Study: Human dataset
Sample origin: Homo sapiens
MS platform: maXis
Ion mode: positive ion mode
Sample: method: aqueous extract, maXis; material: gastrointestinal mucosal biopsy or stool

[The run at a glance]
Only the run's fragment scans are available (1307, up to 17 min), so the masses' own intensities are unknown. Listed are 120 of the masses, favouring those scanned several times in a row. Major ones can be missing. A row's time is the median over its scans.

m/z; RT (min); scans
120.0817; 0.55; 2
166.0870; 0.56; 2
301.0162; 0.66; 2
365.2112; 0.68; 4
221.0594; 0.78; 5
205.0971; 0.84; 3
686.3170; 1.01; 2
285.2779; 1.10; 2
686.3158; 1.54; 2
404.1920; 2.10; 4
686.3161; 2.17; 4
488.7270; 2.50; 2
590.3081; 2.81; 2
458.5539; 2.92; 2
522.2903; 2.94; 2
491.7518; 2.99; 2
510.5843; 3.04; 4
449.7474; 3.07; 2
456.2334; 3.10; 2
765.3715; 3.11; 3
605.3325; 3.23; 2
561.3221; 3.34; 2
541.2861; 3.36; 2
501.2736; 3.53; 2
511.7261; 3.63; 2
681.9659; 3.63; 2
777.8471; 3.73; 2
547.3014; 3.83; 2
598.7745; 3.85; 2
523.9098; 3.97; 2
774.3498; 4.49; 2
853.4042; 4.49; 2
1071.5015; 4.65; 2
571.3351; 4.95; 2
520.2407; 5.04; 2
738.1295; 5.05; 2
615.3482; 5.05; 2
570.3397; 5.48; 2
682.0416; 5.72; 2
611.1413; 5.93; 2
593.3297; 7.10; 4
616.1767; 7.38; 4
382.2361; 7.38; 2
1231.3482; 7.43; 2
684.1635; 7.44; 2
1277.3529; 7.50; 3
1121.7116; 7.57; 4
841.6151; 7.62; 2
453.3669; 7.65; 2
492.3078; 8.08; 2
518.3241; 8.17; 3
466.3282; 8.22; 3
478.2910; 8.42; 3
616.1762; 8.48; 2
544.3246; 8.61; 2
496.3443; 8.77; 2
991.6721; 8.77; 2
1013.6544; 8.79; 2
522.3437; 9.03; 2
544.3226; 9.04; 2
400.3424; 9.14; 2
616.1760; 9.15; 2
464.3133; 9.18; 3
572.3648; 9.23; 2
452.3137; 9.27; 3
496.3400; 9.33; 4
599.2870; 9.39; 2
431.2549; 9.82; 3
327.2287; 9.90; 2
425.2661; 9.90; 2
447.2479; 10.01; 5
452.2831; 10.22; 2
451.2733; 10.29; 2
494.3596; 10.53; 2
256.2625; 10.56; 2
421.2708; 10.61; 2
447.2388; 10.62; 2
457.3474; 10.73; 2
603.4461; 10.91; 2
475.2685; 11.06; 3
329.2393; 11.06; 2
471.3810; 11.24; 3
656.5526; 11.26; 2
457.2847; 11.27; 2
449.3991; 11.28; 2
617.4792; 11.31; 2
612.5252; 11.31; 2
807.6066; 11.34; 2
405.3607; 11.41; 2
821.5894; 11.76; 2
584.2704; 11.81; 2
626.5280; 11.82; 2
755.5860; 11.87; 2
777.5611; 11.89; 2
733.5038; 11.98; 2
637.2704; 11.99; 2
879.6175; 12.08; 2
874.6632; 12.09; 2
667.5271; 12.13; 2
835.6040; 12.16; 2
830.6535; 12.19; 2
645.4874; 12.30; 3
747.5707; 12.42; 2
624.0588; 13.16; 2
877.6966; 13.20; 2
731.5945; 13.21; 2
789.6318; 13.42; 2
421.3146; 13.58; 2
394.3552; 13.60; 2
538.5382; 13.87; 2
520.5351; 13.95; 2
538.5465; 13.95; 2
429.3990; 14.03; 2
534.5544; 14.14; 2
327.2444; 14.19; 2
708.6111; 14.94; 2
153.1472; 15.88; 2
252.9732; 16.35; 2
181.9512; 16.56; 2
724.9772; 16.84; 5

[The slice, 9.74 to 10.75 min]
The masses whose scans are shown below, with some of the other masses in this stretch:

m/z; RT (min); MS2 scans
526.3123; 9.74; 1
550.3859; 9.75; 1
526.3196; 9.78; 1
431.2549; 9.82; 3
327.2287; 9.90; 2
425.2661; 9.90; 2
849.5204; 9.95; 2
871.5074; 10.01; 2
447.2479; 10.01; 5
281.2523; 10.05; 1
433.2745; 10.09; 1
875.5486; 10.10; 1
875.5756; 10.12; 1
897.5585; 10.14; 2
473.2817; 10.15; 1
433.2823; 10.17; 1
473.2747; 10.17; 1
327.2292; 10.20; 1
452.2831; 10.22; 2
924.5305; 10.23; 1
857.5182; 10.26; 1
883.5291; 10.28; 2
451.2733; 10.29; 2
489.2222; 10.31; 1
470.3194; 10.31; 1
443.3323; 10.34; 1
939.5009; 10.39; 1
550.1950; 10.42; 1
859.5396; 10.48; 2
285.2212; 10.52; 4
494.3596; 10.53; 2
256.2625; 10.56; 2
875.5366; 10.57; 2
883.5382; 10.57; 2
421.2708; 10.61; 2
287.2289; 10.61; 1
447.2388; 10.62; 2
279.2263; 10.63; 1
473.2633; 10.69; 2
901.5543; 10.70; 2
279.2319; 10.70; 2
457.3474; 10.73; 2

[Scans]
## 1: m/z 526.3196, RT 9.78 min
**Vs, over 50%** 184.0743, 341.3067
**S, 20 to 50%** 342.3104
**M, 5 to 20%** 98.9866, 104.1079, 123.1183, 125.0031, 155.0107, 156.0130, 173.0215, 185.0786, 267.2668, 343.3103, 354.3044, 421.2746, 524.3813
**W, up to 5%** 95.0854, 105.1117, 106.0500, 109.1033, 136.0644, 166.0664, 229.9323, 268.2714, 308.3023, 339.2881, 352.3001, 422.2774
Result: Small ions: 123.1183 C9H15+, 104.1079 C5H14NO+.

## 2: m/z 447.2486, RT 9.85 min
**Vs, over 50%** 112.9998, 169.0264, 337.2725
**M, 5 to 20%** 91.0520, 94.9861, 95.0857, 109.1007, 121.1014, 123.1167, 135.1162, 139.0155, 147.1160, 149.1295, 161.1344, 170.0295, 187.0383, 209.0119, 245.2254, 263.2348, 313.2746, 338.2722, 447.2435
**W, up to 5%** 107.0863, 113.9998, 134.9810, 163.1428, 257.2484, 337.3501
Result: [M+Na]+ of C20H41O7P; a weak lead is CCCCCCCCCCCCCCCC(=O)OCC(O)COP(=O)(O)OC or something close to it. Confidence 0.54.
Peak assignments: 95.0857 C7H11+ | 107.0863 C8H11+ | 109.1007 C8H13+ | 121.1014 C9H13+ | 123.1167 C9H15+ | 134.9810 CH5NaO4P+ | 135.1162 C10H15+ | 257.2484 C16H33O2+ | 263.2348 C16H32NaO+ | 313.2746 C19H37O3+ | 337.2725 C19H38NaO3+ | 447.2435 C20H41NaO7P+ precursor

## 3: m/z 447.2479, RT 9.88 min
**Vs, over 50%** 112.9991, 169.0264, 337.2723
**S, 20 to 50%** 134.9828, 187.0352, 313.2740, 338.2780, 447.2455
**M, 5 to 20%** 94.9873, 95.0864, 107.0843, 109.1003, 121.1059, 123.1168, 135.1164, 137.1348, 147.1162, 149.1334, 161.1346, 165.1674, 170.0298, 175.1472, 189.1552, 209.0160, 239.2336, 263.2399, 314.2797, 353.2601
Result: [M+Na]+ of C20H41O7P; a weak lead is CCCCCCCCCCCCCCCC(=O)OCC(O)COP(=O)(O)OC or something close to it. Confidence 0.55.
Peak assignments: 95.0864 C7H11+ | 123.1168 C9H15+ | 134.9828 CH5NaO4P+ | 135.1164 C10H15+ | 147.1162 C11H15+ | 149.1334 C11H17+ | 313.2740 C19H37O3+ | 337.2723 C19H38NaO3+ | 447.2455 C20H41NaO7P+ precursor

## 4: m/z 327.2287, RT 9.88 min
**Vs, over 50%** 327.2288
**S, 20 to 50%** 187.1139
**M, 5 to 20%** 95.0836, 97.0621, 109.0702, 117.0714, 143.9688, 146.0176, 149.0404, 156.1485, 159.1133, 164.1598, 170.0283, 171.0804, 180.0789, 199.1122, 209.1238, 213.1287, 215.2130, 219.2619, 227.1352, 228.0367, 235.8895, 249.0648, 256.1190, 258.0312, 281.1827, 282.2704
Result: The ion is C20H32NaO2+. This ion alone may not settle the call. Some main peaks are unassigned, so the spectrum may be mixed.

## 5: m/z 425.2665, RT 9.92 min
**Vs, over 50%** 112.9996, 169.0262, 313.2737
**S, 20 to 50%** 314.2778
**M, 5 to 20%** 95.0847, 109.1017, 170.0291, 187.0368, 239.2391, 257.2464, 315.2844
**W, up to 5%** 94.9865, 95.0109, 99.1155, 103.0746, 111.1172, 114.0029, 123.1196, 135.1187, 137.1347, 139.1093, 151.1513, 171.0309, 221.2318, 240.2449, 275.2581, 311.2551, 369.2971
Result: [M+H]+ of C20H41O7P; a weak lead is CCCCCCCCCCCCCCCC(=O)OCC(O)COP(=O)(O)OC or something close to it. Confidence 0.61. Likely class: Glycerophospholipids.
Peak assignments: 95.0847 C7H11+ | 109.1017 C8H13+ | 112.9996 CH6O4P+ | 169.0262 C4H10O5P+ | 187.0368 C4H12O6P+ | 239.2391 C16H31O+ | 257.2464 C16H33O2+ | 313.2737 C19H37O3+

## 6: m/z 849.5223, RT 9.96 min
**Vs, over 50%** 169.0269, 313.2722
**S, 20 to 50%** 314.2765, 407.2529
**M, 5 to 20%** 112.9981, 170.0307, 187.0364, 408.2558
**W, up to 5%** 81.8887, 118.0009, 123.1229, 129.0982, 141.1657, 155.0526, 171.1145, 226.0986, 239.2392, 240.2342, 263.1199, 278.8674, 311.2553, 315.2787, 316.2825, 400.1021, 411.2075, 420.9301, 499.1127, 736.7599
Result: Elutes with scan 2, and together they fit one molecule, C20H41O7P, as [M+Na]+ there and [2M+H]+ here. That would make the ion C40H83O14P2+.
Peak assignments: 169.0269 C4H10O5P+ | 187.0364 C4H12O6P+ | 313.2722 C19H37O3+

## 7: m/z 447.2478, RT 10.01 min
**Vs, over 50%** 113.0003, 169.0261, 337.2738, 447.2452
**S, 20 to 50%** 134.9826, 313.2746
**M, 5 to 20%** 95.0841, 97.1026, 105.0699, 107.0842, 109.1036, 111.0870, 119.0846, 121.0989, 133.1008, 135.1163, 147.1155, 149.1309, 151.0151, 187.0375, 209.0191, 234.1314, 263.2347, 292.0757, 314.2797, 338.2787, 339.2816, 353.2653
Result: [M+Na]+ of C20H41O7P; a weak lead is CCCCCCCCCCCCCCCC(=O)OCC(O)COP(=O)(O)OC or something close to it. Confidence 0.54.
Peak assignments: 97.1026 C7H13+ | 105.0699 C8H9+ | 133.1008 C10H13+ | 134.9826 CH5NaO4P+ | 135.1163 C10H15+ | 209.0191 C4H11NaO6P+ | 263.2347 C16H32NaO+ | 313.2746 C19H37O3+ | 337.2738 C19H38NaO3+ | 353.2653 C19H38NaO4+ | 447.2452 C20H41NaO7P+ precursor

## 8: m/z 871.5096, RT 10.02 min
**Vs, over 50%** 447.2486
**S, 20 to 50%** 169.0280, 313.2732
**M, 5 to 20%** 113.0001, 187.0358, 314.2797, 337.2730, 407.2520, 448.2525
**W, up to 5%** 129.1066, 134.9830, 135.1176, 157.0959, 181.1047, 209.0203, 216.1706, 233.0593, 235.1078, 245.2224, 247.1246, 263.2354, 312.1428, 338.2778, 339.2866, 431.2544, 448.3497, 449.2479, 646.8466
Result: Elutes with scan 2, and together they fit one molecule, C20H41O7P, as [M+Na]+ there and [2M+Na]+ here. The ion is then C40H82NaO14P2+.
Peak assignments: 313.2732 C19H37O3+

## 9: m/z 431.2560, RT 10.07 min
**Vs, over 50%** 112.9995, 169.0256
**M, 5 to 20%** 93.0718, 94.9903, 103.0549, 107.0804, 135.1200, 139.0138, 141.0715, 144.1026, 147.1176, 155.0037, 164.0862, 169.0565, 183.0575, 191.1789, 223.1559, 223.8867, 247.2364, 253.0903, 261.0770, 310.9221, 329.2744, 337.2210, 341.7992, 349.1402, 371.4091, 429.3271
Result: Small ions: 147.1176 C11H15+, 107.0804 C3H11N2O2+, 103.0549 C8H7+.

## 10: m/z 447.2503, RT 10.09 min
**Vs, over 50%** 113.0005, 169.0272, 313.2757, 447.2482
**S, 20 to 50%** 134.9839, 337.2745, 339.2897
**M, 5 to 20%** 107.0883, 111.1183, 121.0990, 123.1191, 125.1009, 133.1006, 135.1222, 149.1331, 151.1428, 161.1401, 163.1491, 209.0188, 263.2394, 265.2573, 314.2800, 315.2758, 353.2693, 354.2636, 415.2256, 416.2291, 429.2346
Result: Losses from the precursor: CH4O to 415.2256. Small ions: 163.1491 C12H19+, 161.1401 C6H17N4O+, 149.1331 C11H17+, 111.1183 C8H15+.

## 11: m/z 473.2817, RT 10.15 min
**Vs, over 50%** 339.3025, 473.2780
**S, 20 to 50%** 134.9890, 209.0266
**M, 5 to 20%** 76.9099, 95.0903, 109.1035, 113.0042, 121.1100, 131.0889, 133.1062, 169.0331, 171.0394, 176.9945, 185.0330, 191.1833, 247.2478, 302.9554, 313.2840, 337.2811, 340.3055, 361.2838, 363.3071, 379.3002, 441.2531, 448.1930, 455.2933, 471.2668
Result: Small ions: 171.0394 C6H7N2O4+.

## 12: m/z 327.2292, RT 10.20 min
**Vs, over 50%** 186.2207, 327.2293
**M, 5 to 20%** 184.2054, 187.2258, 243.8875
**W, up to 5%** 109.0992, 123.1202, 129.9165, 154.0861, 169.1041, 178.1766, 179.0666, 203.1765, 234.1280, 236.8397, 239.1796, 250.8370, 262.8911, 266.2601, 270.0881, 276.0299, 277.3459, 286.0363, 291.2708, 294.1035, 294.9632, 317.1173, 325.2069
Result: The ion is C20H32NaO2+. This ion alone may not settle the call.

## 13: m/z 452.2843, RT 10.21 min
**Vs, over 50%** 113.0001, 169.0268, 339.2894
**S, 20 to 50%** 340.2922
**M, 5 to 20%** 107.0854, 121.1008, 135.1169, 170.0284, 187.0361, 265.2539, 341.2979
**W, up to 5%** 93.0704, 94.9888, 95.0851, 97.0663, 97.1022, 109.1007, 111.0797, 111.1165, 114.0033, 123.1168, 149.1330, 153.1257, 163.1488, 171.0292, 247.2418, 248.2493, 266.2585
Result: Small ions: 135.1169 C10H15+, 107.0854 C8H11+.

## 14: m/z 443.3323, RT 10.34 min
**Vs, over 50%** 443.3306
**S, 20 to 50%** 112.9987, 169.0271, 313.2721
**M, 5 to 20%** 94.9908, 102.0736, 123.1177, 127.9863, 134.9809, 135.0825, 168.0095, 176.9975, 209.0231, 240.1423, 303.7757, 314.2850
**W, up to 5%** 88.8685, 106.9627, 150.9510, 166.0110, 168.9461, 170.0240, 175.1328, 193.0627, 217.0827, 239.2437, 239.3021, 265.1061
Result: Small ions: 123.1177 C9H15+.

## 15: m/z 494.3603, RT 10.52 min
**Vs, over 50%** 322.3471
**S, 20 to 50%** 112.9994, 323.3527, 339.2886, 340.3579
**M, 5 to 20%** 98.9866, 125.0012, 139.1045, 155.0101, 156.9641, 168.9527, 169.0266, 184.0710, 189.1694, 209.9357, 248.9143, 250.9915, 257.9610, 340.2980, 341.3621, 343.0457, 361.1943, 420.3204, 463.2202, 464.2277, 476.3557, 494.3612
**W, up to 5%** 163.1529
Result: The ion is C25H53NO6P+. Confidence 0.93.
Peak assignments: 112.9994 CH6O4P+ | 125.0012 C2H6O4P+ | 155.0101 C3H8O5P+ | 169.0266 C4H10O5P+ | 322.3471 C22H44N+ | 339.2886 C21H39O3+ | 340.3579 C22H46NO+ | 494.3612 C25H53NO6P+ precursor

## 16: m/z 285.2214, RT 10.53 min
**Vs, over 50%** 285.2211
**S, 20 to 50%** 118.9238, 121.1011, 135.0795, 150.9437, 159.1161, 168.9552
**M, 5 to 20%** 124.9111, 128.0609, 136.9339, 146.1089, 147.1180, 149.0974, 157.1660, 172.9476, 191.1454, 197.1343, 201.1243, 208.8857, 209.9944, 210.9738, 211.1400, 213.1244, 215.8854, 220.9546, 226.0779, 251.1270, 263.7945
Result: Best ion formula, uncertain: C20H29O+. Some main peaks are unassigned, so the spectrum may be mixed.

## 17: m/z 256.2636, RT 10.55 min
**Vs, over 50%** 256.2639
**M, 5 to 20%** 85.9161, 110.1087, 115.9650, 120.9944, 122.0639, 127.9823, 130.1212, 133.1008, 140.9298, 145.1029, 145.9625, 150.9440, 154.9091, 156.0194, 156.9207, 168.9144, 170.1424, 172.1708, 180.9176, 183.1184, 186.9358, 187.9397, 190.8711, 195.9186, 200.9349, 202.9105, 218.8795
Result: Best ion formula, uncertain: C16H34NO+. This scan alone may not settle the call.

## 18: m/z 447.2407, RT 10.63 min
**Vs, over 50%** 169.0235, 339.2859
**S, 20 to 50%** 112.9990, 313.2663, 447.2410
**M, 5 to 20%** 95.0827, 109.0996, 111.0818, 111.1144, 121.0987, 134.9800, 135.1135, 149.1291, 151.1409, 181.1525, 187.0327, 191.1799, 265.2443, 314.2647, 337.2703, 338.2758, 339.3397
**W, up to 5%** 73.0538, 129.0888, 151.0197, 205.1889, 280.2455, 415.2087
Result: Small ions: 169.0235 C6H5N2O4+, 111.0818 C7H11O+.

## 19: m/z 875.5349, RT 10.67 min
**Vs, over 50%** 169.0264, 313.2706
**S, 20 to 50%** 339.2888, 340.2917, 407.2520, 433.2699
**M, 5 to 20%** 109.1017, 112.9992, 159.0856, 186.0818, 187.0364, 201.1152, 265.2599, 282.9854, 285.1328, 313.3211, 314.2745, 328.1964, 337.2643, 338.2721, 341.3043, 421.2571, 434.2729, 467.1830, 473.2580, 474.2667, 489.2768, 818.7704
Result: Small ions: 109.1017 C8H13+.

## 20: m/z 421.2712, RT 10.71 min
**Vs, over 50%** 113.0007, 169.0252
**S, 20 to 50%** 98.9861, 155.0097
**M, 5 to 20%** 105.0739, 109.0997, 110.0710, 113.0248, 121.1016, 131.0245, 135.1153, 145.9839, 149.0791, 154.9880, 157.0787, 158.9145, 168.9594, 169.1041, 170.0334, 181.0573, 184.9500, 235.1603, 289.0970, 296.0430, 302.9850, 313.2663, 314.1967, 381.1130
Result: Small ions: 121.1016 C9H13+, 113.0248 C5H5O3+.

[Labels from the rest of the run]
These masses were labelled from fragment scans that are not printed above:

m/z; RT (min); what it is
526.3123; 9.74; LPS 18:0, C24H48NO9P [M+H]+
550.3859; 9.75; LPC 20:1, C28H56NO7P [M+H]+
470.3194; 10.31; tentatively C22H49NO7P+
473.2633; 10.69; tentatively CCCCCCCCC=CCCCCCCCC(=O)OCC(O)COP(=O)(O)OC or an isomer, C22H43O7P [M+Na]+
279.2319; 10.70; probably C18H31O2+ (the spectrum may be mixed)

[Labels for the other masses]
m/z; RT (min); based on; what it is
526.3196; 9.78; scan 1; no label
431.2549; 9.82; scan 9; no label
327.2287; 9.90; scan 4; probably C20H32NaO2+ (the spectrum may be mixed)
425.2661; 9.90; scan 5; tentatively CCCCCCCCCCCCCCCC(=O)OCC(O)COP(=O)(O)OC or an isomer, C20H41O7P [M+H]+
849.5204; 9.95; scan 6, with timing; probably [2M+H]+ of the molecule that gives 425.2661 (tentatively CCCCCCCCCCCCCCCC(=O)OCC(O)COP(=O)(O)OC or an isomer)
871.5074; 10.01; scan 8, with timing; probably [2M+Na]+ of the molecule that gives 447.2479 (tentatively CCCCCCCCCCCCCCCC(=O)OCC(O)COP(=O)(O)OC or an isomer)
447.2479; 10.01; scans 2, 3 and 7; tentatively CCCCCCCCCCCCCCCC(=O)OCC(O)COP(=O)(O)OC or an isomer, C20H41O7P [M+Na]+
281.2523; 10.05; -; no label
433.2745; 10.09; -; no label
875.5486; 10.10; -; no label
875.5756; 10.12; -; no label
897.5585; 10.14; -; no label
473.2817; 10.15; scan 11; no label
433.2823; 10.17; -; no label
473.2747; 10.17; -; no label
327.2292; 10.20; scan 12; probably C20H32NaO2+
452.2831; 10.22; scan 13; no label
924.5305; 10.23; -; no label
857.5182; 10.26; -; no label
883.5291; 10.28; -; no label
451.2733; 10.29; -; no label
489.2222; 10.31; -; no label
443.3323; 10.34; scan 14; no label
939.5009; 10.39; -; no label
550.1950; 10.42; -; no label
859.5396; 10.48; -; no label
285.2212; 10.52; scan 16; tentatively C20H29O+ (the spectrum may be mixed)
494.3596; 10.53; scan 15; C25H53NO6P+
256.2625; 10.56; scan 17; tentatively C16H34NO+
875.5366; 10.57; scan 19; no label
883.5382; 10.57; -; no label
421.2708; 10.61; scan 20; no label
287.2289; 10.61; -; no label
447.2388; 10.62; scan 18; no label
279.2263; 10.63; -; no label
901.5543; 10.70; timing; probably [2M+H]+ of the molecule that gives 473.2633 (tentatively CCCCCCCCC=CCCCCCCCC(=O)OCC(O)COP(=O)(O)OC or an isomer)
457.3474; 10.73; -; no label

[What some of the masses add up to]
- At 9.90 min, 2 masses probably come from one molecule, tentatively CCCCCCCCCCCCCCCC(=O)OCC(O)COP(=O)(O)OC or an isomer (C20H41O7P): 425.2661 [M+H]+ and 849.5204 [2M+H]+.
- At 10.01 min, 2 masses probably come from one molecule, tentatively CCCCCCCCCCCCCCCC(=O)OCC(O)COP(=O)(O)OC or an isomer (C20H41O7P): 447.2479 [M+Na]+ and 871.5074 [2M+Na]+.
- At 10.69 min, 2 masses probably come from one molecule, tentatively CCCCCCCCC=CCCCCCCCC(=O)OCC(O)COP(=O)(O)OC or an isomer (C22H43O7P): 473.2633 [M+Na]+ and 901.5543 [2M+H]+.